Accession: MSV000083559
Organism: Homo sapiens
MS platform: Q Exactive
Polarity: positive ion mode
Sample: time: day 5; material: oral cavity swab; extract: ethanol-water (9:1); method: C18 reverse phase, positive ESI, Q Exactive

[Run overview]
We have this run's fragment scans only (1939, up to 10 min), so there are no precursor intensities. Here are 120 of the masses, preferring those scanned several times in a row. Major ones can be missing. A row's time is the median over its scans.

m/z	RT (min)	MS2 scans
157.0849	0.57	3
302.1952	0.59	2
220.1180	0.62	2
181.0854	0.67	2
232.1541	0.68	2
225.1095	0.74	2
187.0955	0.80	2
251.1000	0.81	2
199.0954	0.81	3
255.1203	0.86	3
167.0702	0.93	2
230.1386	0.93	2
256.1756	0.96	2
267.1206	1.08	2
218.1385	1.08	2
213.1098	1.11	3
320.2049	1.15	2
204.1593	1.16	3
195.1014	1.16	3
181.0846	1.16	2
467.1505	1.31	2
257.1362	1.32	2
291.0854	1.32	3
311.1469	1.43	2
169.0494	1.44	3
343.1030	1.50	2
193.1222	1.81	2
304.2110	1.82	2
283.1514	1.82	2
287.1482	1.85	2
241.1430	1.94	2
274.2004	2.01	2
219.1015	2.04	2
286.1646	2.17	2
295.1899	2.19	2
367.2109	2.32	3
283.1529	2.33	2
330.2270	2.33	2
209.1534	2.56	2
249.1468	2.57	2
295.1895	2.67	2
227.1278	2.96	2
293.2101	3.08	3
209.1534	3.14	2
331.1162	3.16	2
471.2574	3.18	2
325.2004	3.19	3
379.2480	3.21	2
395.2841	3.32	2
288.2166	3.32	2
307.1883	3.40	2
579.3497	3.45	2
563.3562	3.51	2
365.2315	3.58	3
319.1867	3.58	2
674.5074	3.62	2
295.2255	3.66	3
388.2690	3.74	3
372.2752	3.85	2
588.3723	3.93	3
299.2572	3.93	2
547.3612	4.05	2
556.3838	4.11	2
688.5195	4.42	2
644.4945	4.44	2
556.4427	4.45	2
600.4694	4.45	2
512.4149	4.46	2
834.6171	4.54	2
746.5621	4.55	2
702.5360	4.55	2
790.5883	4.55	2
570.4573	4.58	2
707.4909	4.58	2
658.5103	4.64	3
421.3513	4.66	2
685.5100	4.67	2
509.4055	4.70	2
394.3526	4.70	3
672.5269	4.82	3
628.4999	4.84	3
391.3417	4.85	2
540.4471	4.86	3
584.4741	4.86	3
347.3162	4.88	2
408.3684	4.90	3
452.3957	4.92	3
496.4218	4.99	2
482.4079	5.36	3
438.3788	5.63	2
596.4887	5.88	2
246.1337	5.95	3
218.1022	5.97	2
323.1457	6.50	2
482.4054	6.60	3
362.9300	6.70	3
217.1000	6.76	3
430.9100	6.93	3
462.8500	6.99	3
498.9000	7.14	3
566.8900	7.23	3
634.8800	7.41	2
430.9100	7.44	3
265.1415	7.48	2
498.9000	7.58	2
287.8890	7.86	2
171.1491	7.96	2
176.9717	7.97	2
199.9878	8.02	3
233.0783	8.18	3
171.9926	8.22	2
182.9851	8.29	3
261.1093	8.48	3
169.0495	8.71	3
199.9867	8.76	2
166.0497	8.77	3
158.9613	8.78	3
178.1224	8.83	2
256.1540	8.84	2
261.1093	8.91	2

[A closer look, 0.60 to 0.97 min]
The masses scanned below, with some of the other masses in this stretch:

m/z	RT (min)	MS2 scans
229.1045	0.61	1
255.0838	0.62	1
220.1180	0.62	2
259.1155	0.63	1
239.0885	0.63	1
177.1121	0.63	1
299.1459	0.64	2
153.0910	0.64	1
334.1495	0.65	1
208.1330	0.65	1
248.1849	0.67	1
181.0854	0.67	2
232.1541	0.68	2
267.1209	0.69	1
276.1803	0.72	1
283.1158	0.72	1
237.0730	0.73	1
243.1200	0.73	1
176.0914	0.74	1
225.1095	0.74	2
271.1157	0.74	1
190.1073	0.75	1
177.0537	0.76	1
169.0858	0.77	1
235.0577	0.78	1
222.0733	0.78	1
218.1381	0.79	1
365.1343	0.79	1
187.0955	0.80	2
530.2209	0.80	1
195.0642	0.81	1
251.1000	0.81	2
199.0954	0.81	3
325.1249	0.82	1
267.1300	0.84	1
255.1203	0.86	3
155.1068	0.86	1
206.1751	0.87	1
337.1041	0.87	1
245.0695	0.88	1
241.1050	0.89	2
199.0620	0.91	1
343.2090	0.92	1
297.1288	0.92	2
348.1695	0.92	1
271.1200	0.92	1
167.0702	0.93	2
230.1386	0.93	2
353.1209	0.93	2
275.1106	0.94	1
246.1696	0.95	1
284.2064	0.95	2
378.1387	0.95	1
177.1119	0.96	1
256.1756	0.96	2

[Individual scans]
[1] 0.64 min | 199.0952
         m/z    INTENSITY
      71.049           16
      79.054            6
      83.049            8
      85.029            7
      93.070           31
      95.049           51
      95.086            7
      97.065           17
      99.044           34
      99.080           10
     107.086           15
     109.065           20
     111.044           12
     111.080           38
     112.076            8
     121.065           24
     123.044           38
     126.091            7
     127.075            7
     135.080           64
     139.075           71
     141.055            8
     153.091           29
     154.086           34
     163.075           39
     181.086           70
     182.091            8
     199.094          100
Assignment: Losses from the precursor: H2O to 181.086, 2 H2O to 163.075, C2H4O2 to 139.075, CH2O2 + H2O to 135.080. By mass alone: 107.086 C8H11+, 95.086 C7H11+, 93.070 C7H9+, 85.029 C4H5O2+, 79.054 C6H7+, 71.049 C4H7O+.

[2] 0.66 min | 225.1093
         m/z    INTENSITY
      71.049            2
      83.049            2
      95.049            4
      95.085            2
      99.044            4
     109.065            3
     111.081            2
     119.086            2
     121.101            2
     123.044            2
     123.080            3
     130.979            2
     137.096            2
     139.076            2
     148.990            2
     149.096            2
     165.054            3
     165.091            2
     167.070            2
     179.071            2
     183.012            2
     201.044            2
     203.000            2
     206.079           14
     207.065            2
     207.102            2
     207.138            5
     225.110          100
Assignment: Ion formula probably C10H18NaO4+. This scan alone may not settle the call. Estimated probability 0.76.
Peak assignments: m/z 225.110 C10H18NaO4+ (precursor); m/z 165.091 C10H13O2+; m/z 149.096 C10H13O+; m/z 139.076 C8H11O2+; m/z 137.096 C9H13O+; m/z 123.044 C7H7O2+; m/z 119.086 C9H11+; m/z 111.081 C7H11O+; m/z 109.065 C7H9O+; m/z 99.044 C5H7O2+; m/z 95.085 C7H11+; m/z 95.049 C6H7O+; m/z 83.049 C5H7O+; m/z 71.049 C4H7O+

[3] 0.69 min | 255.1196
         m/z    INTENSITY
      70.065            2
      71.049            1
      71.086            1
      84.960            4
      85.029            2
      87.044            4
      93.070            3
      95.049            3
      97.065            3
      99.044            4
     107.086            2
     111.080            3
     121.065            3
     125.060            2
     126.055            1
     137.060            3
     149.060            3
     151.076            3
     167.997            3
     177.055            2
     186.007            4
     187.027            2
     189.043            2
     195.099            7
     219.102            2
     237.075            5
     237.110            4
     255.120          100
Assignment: Losses from the precursor: H2O to 237.110, C2H4O2 to 195.099. By mass alone: 99.044 C5H7O2+, 93.070 C7H9+, 87.044 C4H7O2+, 85.029 C4H5O2+, 71.086 C5H11+, 71.049 C4H7O+.

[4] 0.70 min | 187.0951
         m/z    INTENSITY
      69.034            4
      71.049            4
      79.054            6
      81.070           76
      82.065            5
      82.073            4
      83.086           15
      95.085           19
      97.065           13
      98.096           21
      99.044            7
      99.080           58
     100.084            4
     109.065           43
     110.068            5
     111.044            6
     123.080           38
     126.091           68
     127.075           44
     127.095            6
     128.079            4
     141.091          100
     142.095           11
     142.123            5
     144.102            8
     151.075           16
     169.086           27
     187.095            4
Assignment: Ion C9H15O4+, likely [M+H]+ of C9H14O4; structure open. This scan alone may not settle the call. Estimated probability 0.82.
Peak assignments: m/z 187.095 C9H15O4+ (precursor); m/z 169.086 C9H13O3+ loss of H2O; m/z 151.075 C9H11O2+ loss of 2 H2O; m/z 141.091 C8H13O2+ loss of CH2O2; m/z 127.075 C7H11O2+ loss of C2H4O2; m/z 111.044 C6H7O2+ loss of C3H8O2; m/z 109.065 C7H9O+ loss of C2H6O3; m/z 99.080 C6H11O+ loss of C3H4O3; m/z 99.044 C5H7O2+ loss of C4H8O2; m/z 97.065 C6H9O+ loss of C3H6O3; m/z 95.085 C7H11+ loss of C2H4O4; m/z 83.086 C6H11+; m/z 81.070 C6H9+; m/z 79.054 C6H7+; m/z 69.034 C4H5O+

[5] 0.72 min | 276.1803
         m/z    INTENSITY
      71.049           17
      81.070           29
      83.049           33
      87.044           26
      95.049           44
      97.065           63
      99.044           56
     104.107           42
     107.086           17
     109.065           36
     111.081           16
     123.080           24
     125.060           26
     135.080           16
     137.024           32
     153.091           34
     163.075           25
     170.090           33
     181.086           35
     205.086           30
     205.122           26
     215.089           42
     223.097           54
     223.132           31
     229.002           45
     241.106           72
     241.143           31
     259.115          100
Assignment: Ion formula C13H26NO5+; adduct and structure open. Another ion of the same compound would help confirm this. Estimated probability 0.93.
Peak assignments: m/z 241.143 C13H21O4+ loss of H2O + NH3; m/z 223.132 C13H19O3+ loss of 2 H2O + NH3; m/z 205.122 C13H17O2+; m/z 181.086 C10H13O3+; m/z 163.075 C10H11O2+; m/z 137.024 C7H5O3+; m/z 135.080 C9H11O+; m/z 125.060 C7H9O2+; m/z 111.081 C7H11O+; m/z 109.065 C7H9O+; m/z 107.086 C8H11+; m/z 104.107 C5H14NO+; m/z 99.044 C5H7O2+; m/z 97.065 C6H9O+; m/z 95.049 C6H7O+; m/z 87.044 C4H7O2+; m/z 83.049 C5H7O+; m/z 81.070 C6H9+; m/z 71.049 C4H7O+

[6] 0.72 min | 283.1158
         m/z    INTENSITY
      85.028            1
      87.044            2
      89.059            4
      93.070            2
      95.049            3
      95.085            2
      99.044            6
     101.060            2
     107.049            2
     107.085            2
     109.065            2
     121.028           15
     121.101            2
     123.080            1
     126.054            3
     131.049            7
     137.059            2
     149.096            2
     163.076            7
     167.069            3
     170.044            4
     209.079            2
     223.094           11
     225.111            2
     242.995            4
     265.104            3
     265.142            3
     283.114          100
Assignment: Ion formula probably C12H20NaO6+. This scan alone may not settle the call. Estimated probability 0.72.
Peak assignments: m/z 283.114 C12H20NaO6+ (precursor); m/z 265.104 C12H18NaO5+ loss of H2O; m/z 223.094 C10H16NaO4+ loss of C2H4O2; m/z 209.079 C9H14NaO4+ loss of C3H6O2; m/z 163.076 C10H11O2+; m/z 149.096 C10H13O+; m/z 137.059 C8H9O2+; m/z 131.049 C9H7O+; m/z 121.028 C7H5O2+; m/z 109.065 C7H9O+; m/z 107.085 C8H11+; m/z 107.049 C7H7O+; m/z 101.060 C5H9O2+; m/z 99.044 C5H7O2+; m/z 95.085 C7H11+; m/z 95.049 C6H7O+; m/z 93.070 C7H9+; m/z 89.059 C4H9O2+; m/z 87.044 C4H7O2+; m/z 85.028 C4H5O2+

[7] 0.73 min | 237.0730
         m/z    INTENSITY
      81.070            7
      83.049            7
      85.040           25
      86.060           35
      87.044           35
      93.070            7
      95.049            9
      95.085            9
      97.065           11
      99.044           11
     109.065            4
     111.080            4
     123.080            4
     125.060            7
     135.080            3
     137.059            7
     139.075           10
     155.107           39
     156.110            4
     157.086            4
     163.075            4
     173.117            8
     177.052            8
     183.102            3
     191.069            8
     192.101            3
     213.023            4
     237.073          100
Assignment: Ion C10H14NaO5+, likely [M+Na]+ of C10H14O5; structure open. Estimated probability 0.78.
Peak assignments: m/z 237.073 C10H14NaO5+ (precursor); m/z 177.052 C8H10NaO3+ loss of C2H4O2; m/z 163.075 C10H11O2+; m/z 157.086 C8H13O3+ loss of C2HNaO2; m/z 139.075 C8H11O2+ loss of C2H3NaO3; m/z 135.080 C9H11O+; m/z 125.060 C7H9O2+; m/z 111.080 C7H11O+; m/z 109.065 C7H9O+; m/z 99.044 C5H7O2+; m/z 97.065 C6H9O+; m/z 95.085 C7H11+; m/z 95.049 C6H7O+; m/z 93.070 C7H9+; m/z 87.044 C4H7O2+; m/z 83.049 C5H7O+; m/z 81.070 C6H9+

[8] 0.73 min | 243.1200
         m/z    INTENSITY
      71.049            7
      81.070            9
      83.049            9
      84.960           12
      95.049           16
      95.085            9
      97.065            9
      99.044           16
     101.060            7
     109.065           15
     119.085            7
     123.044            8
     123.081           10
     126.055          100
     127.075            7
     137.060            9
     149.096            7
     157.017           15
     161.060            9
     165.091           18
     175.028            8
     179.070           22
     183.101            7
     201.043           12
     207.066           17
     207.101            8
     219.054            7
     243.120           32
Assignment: Ion formula probably C10H20NaO5+. Another ion of the same compound would help confirm this. Some main peaks are unassigned, so the spectrum may be mixed.

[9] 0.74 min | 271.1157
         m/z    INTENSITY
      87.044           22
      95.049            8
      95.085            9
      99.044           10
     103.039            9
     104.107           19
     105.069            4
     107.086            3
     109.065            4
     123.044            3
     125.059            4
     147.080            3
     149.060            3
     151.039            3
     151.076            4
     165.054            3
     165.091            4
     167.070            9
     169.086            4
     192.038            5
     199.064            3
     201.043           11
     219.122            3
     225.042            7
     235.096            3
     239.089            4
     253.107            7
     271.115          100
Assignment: Ion C11H20NaO6+, likely [M+Na]+ of C11H20O6; structure open. This scan alone may not settle the call. Estimated probability 0.82.
Peak assignments: m/z 271.115 C11H20NaO6+ (precursor); m/z 239.089 C10H16NaO5+ loss of CH4O; m/z 219.122 C10H19O5+ loss of CHNaO; m/z 169.086 C9H13O3+; m/z 167.070 C9H11O3+; m/z 165.091 C10H13O2+; m/z 165.054 C9H9O3+; m/z 151.076 C9H11O2+; m/z 151.039 C8H7O3+; m/z 149.060 C9H9O2+; m/z 147.080 C10H11O+; m/z 125.059 C7H9O2+; m/z 123.044 C7H7O2+; m/z 109.065 C7H9O+; m/z 107.086 C8H11+; m/z 105.069 C8H9+; m/z 103.039 C4H7O3+; m/z 99.044 C5H7O2+; m/z 95.085 C7H11+; m/z 95.049 C6H7O+; m/z 87.044 C4H7O2+

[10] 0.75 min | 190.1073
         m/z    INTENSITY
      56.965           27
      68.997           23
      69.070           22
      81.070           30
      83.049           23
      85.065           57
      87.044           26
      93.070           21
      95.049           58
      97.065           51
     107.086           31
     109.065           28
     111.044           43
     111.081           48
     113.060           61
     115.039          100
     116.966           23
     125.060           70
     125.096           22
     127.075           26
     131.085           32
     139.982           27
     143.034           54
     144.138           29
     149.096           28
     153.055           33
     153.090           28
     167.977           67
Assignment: Ion C8H16NO4+, likely [M+NH4]+ of C8H12O4; structure open. Estimated probability 0.88.
Peak assignments: m/z 127.075 C7H11O2+ loss of CH5NO2; m/z 125.060 C7H9O2+; m/z 115.039 C5H7O3+ loss of C3H9NO; m/z 113.060 C6H9O2+ loss of C2H7NO2; m/z 111.081 C7H11O+ loss of CH5NO3; m/z 111.044 C6H7O2+; m/z 109.065 C7H9O+; m/z 97.065 C6H9O+ loss of C2H7NO3; m/z 95.049 C6H7O+; m/z 93.070 C7H9+; m/z 87.044 C4H7O2+; m/z 85.065 C5H9O+; m/z 83.049 C5H7O+; m/z 81.070 C6H9+; m/z 69.070 C5H9+; m/z 68.997 C3HO2+

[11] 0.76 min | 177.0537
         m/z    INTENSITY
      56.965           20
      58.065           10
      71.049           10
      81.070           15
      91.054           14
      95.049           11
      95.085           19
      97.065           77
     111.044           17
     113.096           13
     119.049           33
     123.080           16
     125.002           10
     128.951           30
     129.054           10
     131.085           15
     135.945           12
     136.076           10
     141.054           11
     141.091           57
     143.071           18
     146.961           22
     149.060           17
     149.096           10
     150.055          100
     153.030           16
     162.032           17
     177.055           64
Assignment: Likely calcium adduct ion: CaC4H13N2O3+. Estimated probability 0.71.

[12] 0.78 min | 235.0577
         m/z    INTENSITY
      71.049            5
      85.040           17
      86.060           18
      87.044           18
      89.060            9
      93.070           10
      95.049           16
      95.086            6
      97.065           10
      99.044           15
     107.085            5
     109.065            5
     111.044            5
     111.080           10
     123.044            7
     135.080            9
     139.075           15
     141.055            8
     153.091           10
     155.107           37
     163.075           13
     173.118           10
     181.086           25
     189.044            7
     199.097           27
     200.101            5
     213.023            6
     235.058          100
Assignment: Ion formula probably C10H12NaO5+. Another ion of the same compound would help confirm this. Estimated probability 0.77.
Peak assignments: m/z 235.058 C10H12NaO5+ (precursor); m/z 141.055 C7H9O3+ loss of C3H3NaO2; m/z 139.075 C8H11O2+ loss of C2HNaO3; m/z 123.044 C7H7O2+; m/z 111.080 C7H11O+; m/z 111.044 C6H7O2+; m/z 109.065 C7H9O+; m/z 107.085 C8H11+; m/z 99.044 C5H7O2+; m/z 97.065 C6H9O+; m/z 95.086 C7H11+; m/z 95.049 C6H7O+; m/z 93.070 C7H9+; m/z 89.060 C4H9O2+; m/z 87.044 C4H7O2+; m/z 71.049 C4H7O+

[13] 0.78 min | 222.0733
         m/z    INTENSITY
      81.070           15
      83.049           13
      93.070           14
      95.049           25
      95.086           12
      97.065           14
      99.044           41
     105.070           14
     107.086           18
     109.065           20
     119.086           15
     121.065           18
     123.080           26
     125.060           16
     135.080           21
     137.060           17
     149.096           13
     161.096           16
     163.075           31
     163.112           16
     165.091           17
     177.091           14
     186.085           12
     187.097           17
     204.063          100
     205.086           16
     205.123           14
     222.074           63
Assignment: Ion C9H13NNaO4+, likely [M+Na]+ of C9H13NO4; structure open. Estimated probability 0.77.
Peak assignments: m/z 222.074 C9H13NNaO4+ (precursor); m/z 204.063 C9H11NNaO3+ loss of H2O; m/z 137.060 C8H9O2+ loss of CH4NNaO2; m/z 135.080 C9H11O+ loss of H2NNaO3; m/z 125.060 C7H9O2+ loss of C2H4NNaO2; m/z 121.065 C8H9O+; m/z 119.086 C9H11+; m/z 109.065 C7H9O+; m/z 107.086 C8H11+; m/z 105.070 C8H9+; m/z 99.044 C5H7O2+; m/z 97.065 C6H9O+; m/z 95.086 C7H11+; m/z 95.049 C6H7O+; m/z 93.070 C7H9+; m/z 83.049 C5H7O+; m/z 81.070 C6H9+

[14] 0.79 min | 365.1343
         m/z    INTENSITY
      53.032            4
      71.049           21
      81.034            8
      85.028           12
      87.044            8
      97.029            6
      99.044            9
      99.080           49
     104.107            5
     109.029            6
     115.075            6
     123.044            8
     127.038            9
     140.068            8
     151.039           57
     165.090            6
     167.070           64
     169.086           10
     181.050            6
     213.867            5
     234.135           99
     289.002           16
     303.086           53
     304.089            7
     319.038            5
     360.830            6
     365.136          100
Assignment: Ion formula probably C20H22NaO5+. Another ion of the same compound would help confirm this. Estimated probability 0.52.
Peak assignments: m/z 365.136 C20H22NaO5+ (precursor); m/z 181.050 C9H9O4+; m/z 169.086 C9H13O3+; m/z 167.070 C9H11O3+; m/z 165.090 C8H14NaO2+; m/z 151.039 C8H7O3+; m/z 127.038 C6H7O3+; m/z 123.044 C7H7O2+; m/z 115.075 C6H11O2+; m/z 109.029 C6H5O2+; m/z 99.080 C6H11O+; m/z 99.044 C5H7O2+; m/z 97.029 C5H5O2+; m/z 87.044 C4H7O2+; m/z 85.028 C4H5O2+; m/z 81.034 C5H5O+; m/z 71.049 C4H7O+

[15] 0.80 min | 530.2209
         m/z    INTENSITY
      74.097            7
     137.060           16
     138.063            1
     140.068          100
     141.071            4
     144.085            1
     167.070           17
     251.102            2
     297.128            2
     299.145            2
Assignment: Ion formula probably C24H36NO12+. This scan alone may not settle the call. Some main peaks are unassigned, so the spectrum may be mixed.

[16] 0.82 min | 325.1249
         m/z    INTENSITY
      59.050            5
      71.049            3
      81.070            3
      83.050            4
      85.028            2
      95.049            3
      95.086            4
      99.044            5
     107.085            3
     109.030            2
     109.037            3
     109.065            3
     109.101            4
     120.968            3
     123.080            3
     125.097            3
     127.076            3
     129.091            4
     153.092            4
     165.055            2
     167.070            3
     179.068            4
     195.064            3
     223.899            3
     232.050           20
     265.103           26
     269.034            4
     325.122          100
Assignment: Losses from the precursor: C2H4O2 to 265.103, C6H10O4 to 179.068. By mass alone: 153.092 C9H13O2+, 127.076 C7H11O2+, 109.101 C8H13+, 107.085 C8H11+, 95.086 C7H11+, 85.028 C4H5O2+, 83.050 C5H7O+, 81.070 C6H9+, 71.049 C4H7O+, 59.050 C3H7O+. Ranked ion formulas (unconfirmed): C14H22NaO7+ 0.13.

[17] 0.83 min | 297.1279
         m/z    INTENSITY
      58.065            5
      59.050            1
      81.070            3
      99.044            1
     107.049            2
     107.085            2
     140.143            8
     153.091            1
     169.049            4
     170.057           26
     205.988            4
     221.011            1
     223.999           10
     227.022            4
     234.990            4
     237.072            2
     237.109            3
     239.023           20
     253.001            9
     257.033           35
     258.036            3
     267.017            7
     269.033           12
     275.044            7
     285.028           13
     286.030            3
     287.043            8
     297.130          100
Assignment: By mass alone: 140.143 C9H18N+, 107.085 C8H11+, 81.070 C6H9+, 58.065 C3H8N+.

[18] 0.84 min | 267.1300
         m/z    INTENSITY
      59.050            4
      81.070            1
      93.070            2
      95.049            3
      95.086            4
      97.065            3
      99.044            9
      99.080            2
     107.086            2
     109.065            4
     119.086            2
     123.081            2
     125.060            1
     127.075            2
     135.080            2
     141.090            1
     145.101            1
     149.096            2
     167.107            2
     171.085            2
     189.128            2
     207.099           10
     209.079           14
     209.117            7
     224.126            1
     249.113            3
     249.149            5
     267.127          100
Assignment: By mass alone: 125.060 C7H9O2+, 107.086 C8H11+, 97.065 C6H9O+, 95.086 C7H11+, 93.070 C7H9+, 81.070 C6H9+, 59.050 C3H7O+.

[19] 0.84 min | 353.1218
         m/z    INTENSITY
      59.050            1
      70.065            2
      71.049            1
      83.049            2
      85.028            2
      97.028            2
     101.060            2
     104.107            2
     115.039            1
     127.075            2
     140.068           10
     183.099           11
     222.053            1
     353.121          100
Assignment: By mass alone: 115.039 C5H7O3+, 104.107 C5H14NO+, 85.028 C4H5O2+, 70.065 C4H8N+, 59.050 C3H7O+. Commonly read as 104.107 (choline), though other structures fit.

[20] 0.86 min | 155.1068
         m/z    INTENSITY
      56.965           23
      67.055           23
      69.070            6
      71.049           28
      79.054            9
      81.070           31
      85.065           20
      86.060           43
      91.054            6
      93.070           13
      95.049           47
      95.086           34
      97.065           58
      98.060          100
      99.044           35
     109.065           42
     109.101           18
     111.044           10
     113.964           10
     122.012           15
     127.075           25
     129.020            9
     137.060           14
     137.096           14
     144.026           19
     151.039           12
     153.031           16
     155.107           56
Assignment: Ion C9H15O2+, likely [M+H]+ of C9H14O2; structure open. Estimated probability 0.93.
Peak assignments: m/z 155.107 C9H15O2+ (precursor); m/z 137.096 C9H13O+ loss of H2O; m/z 127.075 C7H11O2+ loss of C2H4; m/z 111.044 C6H7O2+ loss of C3H8; m/z 109.101 C8H13+ loss of CH2O2; m/z 109.065 C7H9O+ loss of C2H6O; m/z 99.044 C5H7O2+ loss of C4H8; m/z 97.065 C6H9O+ loss of C3H6O; m/z 95.086 C7H11+ loss of C2H4O2; m/z 95.049 C6H7O+ loss of C3H8O; m/z 93.070 C7H9+ loss of C2H6O2; m/z 91.054 C7H7+; m/z 85.065 C5H9O+ loss of C4H6O; m/z 81.070 C6H9+ loss of C3H6O2; m/z 79.054 C6H7+ loss of C3H8O2; m/z 71.049 C4H7O+ loss of C5H8O; m/z 69.070 C5H9+ loss of C4H6O2; m/z 67.055 C5H7+ loss of C4H8O2

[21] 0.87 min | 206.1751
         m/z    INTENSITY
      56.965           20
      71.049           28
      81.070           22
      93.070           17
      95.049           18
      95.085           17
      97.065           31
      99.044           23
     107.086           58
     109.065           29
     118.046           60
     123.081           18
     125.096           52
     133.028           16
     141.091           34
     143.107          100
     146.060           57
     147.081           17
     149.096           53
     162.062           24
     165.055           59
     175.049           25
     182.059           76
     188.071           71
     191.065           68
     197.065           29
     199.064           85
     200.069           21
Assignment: Ion C10H24NO3+, likely [M+NH4]+ of C10H20O3; structure open. Some main peaks are unassigned, so the spectrum may be mixed.

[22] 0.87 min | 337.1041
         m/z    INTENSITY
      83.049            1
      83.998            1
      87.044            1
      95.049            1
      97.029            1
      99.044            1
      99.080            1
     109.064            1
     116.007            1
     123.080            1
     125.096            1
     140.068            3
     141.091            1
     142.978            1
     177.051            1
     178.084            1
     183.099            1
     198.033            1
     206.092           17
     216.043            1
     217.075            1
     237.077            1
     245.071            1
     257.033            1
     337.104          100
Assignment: Ion formula probably C18H18NaO5+. This scan alone may not settle the call.

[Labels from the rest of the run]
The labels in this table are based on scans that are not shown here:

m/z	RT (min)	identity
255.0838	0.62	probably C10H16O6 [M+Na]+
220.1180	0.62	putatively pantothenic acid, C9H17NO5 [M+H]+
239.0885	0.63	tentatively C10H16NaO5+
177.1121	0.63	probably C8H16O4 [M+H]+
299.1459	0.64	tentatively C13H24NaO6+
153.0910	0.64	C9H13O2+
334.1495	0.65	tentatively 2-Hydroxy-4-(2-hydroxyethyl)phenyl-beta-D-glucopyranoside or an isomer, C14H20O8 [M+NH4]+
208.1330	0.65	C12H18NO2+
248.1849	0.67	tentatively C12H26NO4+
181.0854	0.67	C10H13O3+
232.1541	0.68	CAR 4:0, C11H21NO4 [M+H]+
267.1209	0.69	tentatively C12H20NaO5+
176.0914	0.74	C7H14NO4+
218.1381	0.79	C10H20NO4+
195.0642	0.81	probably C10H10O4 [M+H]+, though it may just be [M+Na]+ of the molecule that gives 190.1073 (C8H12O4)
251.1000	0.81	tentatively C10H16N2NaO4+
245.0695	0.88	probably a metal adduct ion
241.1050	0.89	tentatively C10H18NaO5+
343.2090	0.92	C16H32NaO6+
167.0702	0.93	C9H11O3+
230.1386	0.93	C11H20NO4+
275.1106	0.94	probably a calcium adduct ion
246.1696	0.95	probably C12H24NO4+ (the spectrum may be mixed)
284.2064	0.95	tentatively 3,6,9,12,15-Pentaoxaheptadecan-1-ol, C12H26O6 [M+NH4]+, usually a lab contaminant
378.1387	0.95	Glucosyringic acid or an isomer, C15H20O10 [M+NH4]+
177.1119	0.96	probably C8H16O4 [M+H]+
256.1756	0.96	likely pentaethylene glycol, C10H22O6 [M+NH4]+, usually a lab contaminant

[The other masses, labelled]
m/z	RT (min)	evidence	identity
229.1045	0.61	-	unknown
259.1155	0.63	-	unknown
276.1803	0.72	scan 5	probably C13H26NO5+
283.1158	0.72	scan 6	tentatively C12H20NaO6+
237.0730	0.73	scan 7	probably C10H14O5 [M+Na]+
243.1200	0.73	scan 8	tentatively C10H20NaO5+ (the spectrum may be mixed)
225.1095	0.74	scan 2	tentatively C10H18NaO4+
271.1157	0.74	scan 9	probably C11H20O6 [M+Na]+
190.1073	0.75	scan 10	probably C8H12O4 [M+NH4]+
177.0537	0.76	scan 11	probably a calcium adduct ion
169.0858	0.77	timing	probably [M+H-H2O]+ of the molecule that gives 187.0955 (C9H14O4)
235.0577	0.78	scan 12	tentatively C10H12NaO5+
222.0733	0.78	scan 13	probably C9H13NO4 [M+Na]+
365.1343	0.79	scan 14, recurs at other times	tentatively C20H22NaO5+ (perhaps background, or a peak's tail)
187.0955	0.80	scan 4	probably C9H14O4 [M+H]+
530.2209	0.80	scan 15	tentatively C24H36NO12+ (the spectrum may be mixed)
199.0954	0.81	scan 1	unknown
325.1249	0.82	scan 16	unknown
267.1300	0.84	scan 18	unknown
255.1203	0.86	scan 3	unknown
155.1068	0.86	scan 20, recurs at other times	probably C9H14O2 [M+H]+ (perhaps background, or a peak's tail)
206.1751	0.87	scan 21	probably C10H20O3 [M+NH4]+ (the spectrum may be mixed)
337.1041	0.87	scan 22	tentatively C18H18NaO5+
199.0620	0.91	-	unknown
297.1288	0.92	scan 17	unknown
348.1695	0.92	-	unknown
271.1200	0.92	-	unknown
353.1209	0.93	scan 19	unknown

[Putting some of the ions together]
- At 0.80 min, 2 masses probably come from one molecule, C9H14O4: 187.0955 [M+H]+ and 169.0858 [M+H-H2O]+.